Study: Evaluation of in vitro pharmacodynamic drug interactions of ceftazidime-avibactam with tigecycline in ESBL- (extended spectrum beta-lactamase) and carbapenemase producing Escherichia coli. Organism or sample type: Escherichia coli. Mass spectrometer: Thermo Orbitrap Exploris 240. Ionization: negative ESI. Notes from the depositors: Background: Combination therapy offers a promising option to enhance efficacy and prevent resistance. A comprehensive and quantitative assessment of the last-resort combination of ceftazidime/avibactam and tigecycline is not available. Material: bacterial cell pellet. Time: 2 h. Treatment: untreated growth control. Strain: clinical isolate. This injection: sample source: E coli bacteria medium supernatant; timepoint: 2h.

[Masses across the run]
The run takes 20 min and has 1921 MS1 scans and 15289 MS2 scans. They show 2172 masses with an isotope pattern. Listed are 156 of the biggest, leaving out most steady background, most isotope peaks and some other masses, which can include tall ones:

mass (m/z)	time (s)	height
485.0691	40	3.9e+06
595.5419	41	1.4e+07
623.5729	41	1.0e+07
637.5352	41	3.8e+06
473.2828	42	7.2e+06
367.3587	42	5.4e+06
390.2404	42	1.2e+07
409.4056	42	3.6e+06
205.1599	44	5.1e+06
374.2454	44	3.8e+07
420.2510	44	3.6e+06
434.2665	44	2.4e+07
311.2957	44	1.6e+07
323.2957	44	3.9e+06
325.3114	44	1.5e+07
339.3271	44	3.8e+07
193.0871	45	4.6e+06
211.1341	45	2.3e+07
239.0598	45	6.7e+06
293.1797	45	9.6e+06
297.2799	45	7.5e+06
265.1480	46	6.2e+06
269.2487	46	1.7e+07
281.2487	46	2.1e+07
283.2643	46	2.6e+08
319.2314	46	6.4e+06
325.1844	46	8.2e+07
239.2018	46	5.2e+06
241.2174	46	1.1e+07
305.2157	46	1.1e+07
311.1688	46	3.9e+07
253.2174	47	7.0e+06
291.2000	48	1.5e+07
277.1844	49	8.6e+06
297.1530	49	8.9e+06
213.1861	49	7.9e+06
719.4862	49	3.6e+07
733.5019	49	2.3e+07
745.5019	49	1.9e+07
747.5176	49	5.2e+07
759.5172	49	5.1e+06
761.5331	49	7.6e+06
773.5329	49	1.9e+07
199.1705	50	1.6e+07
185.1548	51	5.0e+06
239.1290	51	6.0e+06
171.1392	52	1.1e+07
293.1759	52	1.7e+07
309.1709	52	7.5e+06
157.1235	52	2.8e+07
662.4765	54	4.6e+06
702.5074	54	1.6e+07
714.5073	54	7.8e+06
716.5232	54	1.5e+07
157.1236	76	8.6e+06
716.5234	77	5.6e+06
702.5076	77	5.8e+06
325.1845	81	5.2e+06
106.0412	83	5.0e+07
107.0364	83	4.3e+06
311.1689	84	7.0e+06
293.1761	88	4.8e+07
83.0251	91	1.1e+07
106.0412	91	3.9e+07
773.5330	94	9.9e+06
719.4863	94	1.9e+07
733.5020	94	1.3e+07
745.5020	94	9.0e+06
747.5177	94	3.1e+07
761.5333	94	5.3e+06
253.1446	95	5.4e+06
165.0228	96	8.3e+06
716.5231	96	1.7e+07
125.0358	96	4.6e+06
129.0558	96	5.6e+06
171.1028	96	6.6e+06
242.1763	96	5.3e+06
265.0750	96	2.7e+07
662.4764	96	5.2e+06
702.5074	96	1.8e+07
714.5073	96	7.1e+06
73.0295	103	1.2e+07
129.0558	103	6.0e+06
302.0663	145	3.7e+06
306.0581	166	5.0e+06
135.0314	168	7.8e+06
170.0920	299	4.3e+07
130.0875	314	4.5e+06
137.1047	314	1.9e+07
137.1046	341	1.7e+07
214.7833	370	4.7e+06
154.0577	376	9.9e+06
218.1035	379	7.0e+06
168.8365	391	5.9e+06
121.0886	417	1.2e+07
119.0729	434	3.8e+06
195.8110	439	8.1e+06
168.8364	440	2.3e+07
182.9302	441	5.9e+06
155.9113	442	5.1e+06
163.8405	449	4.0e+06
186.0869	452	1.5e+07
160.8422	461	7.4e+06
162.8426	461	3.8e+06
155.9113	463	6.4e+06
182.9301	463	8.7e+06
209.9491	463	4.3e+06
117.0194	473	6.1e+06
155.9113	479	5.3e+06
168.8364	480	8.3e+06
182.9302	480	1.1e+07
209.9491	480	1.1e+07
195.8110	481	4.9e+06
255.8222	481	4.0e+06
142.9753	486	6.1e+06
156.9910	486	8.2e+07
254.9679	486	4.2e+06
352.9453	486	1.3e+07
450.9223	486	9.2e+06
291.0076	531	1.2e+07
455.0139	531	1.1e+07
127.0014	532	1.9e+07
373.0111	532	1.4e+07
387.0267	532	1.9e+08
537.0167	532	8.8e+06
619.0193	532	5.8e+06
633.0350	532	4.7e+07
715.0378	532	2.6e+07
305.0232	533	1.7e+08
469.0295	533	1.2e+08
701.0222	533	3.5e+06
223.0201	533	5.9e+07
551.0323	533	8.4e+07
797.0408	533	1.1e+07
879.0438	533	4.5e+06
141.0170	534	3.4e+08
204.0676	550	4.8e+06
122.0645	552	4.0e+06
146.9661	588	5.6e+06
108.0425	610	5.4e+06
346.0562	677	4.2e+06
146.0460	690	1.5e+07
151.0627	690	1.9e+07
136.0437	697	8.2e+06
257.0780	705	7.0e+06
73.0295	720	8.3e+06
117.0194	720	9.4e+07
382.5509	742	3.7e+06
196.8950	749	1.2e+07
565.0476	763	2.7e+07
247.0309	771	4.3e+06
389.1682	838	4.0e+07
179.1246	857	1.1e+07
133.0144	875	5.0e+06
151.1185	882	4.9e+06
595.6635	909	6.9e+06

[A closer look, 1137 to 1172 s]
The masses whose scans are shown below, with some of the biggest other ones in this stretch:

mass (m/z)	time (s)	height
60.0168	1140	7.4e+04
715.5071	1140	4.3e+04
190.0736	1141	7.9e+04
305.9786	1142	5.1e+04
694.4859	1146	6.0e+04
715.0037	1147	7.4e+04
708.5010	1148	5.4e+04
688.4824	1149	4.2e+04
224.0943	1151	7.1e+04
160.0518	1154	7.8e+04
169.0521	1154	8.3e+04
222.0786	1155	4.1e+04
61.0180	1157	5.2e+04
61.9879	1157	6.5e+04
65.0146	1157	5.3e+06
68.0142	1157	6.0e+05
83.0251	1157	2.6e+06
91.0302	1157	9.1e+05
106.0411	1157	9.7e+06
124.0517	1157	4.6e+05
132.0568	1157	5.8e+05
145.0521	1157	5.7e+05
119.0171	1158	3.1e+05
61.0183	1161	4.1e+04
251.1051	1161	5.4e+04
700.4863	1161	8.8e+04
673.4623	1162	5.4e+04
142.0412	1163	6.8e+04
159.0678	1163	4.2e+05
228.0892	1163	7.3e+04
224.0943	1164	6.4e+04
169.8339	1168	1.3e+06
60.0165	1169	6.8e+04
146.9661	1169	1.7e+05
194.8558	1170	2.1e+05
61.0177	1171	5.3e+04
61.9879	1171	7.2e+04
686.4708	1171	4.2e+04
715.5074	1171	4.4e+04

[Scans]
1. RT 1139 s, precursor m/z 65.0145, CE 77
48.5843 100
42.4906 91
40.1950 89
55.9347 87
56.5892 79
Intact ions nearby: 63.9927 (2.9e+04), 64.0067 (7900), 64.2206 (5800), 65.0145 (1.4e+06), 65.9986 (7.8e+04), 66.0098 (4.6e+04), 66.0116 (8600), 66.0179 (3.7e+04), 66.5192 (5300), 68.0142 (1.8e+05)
Composition C3HN2-; not identified further. A better scan would help confirm this. Some main peaks are unassigned, so the spectrum may be mixed.

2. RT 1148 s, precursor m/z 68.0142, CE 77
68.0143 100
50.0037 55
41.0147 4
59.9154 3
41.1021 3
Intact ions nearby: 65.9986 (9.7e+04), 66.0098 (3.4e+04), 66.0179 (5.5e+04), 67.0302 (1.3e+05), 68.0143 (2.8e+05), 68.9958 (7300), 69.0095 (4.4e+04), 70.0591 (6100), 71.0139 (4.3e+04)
Ion C3H2NO-, likely [M-H]- of C3H3NO; structure open. A better scan would help confirm this.
Peak formulas, by exact mass: 50.0037 C3N- loss of H2O | 68.0143 C3H2NO- precursor

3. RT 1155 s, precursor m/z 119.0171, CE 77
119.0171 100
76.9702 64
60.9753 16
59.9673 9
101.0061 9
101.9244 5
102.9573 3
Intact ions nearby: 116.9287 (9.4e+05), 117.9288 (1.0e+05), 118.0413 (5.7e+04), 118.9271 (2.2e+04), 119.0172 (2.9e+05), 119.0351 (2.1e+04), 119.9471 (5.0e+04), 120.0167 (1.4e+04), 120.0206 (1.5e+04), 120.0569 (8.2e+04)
Best ion formula, uncertain: C4H7O2S-. Likely class: Sulfonyls.
Peak formulas, by exact mass: 60.9753 CHOS- loss of C3H6O | 76.9702 CHO2S- loss of C3H6 | 101.0061 C4H5OS- loss of H2O | 119.0171 C4H7O2S- precursor

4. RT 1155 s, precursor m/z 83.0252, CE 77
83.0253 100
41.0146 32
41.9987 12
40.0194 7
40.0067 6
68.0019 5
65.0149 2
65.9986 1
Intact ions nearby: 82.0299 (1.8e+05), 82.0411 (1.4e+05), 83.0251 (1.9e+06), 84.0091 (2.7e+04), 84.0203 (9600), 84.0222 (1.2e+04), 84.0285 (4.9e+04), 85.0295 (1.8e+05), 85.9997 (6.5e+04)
Composition C3H3N2O-; not identified further.
Peak formulas, by exact mass: 40.0194 C2H2N- loss of HNCO | 41.9987 CNO- loss of C2H3N | 65.0149 C3HN2- loss of H2O | 68.0019 C2N2O-• | 83.0253 C3H3N2O- precursor

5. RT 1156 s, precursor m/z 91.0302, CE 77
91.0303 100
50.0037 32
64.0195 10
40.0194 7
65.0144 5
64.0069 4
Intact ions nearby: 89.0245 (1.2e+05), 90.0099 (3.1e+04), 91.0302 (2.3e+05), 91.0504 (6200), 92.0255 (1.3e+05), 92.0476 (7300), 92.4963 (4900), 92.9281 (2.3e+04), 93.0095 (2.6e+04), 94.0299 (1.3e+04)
Composition C5H3N2-; not identified further.
Peak formulas, by exact mass: 50.0037 C3N- loss of C2H3N | 64.0069 C3N2-• | 64.0195 C4H2N- loss of HCN | 65.0144 C3HN2- loss of C2H2 | 91.0303 C5H3N2- precursor

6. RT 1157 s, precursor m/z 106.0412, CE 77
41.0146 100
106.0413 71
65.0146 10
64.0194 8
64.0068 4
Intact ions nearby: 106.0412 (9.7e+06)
Ion C5H4N3-, likely [M-H]- of C5H5N3; structure open.
Ranked candidates for C5H5N3 [M-H]-: 0.10 5-ethynyl-1H-imidazol-2-amine, C#Cc1cnc(N)[nH]1 | 0.04 CC(CC#N)=NC#N (in silico) | 0.86 other
Peak formulas, by exact mass: 64.0194 C4H2N- loss of CH2N2 | 65.0146 C3HN2- loss of C2H3N | 106.0413 C5H4N3- precursor

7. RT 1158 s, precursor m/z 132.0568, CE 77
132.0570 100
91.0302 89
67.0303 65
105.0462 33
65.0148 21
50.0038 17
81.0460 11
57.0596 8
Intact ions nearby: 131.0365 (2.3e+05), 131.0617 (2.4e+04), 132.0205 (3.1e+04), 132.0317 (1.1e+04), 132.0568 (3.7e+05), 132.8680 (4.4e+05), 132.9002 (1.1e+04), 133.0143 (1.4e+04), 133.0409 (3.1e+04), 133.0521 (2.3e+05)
Composition C7H6N3-; not identified further.
Peak formulas, by exact mass: 50.0038 C3N- loss of C4H6N2 | 65.0148 C3HN2- loss of C4H5N | 67.0303 C3H3N2- loss of C4H3N | 91.0302 C5H3N2- loss of C2H3N | 105.0462 C6H5N2- loss of HCN | 132.0570 C7H6N3- precursor

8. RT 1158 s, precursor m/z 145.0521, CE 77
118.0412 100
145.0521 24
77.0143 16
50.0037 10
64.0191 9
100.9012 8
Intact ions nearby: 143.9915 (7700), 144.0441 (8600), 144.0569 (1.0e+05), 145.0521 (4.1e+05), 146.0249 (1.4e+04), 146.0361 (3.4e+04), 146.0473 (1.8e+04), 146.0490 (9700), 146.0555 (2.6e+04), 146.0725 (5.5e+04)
Ion C7H5N4-, likely [M-H]- of C7H6N4; structure open.
Peak formulas, by exact mass: 50.0037 C3N- loss of C4H5N3 | 64.0191 C4H2N- loss of C3H3N3 | 77.0143 C4HN2- loss of C3H4N2 | 118.0412 C6H4N3- loss of HCN | 145.0521 C7H5N4- precursor

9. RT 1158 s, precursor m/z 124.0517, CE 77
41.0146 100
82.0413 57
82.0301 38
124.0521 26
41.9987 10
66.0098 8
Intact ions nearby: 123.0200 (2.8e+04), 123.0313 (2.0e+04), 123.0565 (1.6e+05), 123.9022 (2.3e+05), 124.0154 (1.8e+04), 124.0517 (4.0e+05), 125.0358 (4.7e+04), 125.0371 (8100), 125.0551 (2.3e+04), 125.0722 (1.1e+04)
Composition C5H6N3O-; not identified further.
Peak formulas, by exact mass: 41.9987 CNO- loss of C4H6N2 | 82.0301 C4H4NO- loss of CH2N2 | 82.0413 C3H4N3- loss of C2H2O | 124.0521 C5H6N3O- precursor

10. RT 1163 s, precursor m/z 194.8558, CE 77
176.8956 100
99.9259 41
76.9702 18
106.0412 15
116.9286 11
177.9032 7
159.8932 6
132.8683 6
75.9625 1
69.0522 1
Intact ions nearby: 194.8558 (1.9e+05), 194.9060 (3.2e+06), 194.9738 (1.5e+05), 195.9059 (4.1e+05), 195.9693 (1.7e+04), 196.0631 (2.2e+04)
Likely inorganic or metal-containing ion. The spectrum may be mixed.

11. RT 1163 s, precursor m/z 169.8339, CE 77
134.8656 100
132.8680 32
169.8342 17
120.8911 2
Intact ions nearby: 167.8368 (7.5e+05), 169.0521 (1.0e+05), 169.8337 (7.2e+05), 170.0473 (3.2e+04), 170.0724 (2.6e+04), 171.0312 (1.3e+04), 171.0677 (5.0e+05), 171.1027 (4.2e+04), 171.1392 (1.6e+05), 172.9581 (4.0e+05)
Likely inorganic or metal-containing ion. A better scan would help confirm this.

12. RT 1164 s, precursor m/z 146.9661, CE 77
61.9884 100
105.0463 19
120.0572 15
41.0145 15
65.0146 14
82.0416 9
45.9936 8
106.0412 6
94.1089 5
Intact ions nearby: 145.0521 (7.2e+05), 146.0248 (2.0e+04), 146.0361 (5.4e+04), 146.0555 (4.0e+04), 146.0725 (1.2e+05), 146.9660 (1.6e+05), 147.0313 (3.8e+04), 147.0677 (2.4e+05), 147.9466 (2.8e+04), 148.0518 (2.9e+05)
No annotation. The spectrum may be mixed.

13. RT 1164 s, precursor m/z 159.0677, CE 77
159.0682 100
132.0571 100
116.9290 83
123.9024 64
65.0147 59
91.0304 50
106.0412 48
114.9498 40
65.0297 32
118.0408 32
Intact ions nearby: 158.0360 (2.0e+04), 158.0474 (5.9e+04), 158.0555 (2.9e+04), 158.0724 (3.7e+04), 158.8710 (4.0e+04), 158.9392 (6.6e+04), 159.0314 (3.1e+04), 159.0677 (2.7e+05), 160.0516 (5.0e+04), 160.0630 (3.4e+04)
Ion C8H7N4-, likely [M-H]- of C8H8N4; structure open.
Peak formulas, by exact mass: 65.0147 C3HN2- loss of C5H6N2 | 91.0304 C5H3N2- loss of C3H4N2 | 106.0412 C5H4N3- loss of C3H3N | 118.0408 C6H4N3- loss of C2H3N | 132.0571 C7H6N3- loss of HCN | 159.0682 C8H7N4- precursor

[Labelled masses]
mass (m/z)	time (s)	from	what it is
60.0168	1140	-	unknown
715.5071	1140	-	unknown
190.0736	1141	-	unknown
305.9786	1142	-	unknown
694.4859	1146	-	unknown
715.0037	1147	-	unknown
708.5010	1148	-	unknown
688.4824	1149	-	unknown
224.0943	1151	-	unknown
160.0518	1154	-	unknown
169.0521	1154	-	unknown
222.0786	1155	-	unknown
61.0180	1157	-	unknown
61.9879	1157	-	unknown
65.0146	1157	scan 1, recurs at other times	probably C3HN2- (the spectrum may be mixed) (perhaps background, or a peak's tail)
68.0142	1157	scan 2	probably C3H3NO [M-H]-
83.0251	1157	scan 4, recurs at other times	C3H3N2O- (perhaps background, or a peak's tail)
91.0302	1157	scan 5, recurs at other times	C5H3N2- (perhaps background, or a peak's tail)
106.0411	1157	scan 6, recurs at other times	probably C5H5N3 [M-H]- (perhaps background, or a peak's tail)
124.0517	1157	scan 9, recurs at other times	C5H6N3O- (perhaps background, or a peak's tail)
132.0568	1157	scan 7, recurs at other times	C7H6N3- (perhaps background, or a peak's tail)
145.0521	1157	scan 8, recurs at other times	probably C7H6N4 [M-H]- (perhaps background, or a peak's tail)
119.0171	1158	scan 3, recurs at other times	tentatively C4H7O2S- (perhaps background, or a peak's tail)
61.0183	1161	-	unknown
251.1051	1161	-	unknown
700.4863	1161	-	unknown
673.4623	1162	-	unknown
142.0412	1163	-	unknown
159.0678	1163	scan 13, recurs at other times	probably C8H8N4 [M-H]- (perhaps background, or a peak's tail)
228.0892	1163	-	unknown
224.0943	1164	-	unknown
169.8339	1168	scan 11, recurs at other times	probably an inorganic or metal-containing ion (perhaps background, or a peak's tail)
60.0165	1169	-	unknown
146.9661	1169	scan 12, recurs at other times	unknown (perhaps background, or a peak's tail)
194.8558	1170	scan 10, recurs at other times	probably an inorganic or metal-containing ion (perhaps background, or a peak's tail)
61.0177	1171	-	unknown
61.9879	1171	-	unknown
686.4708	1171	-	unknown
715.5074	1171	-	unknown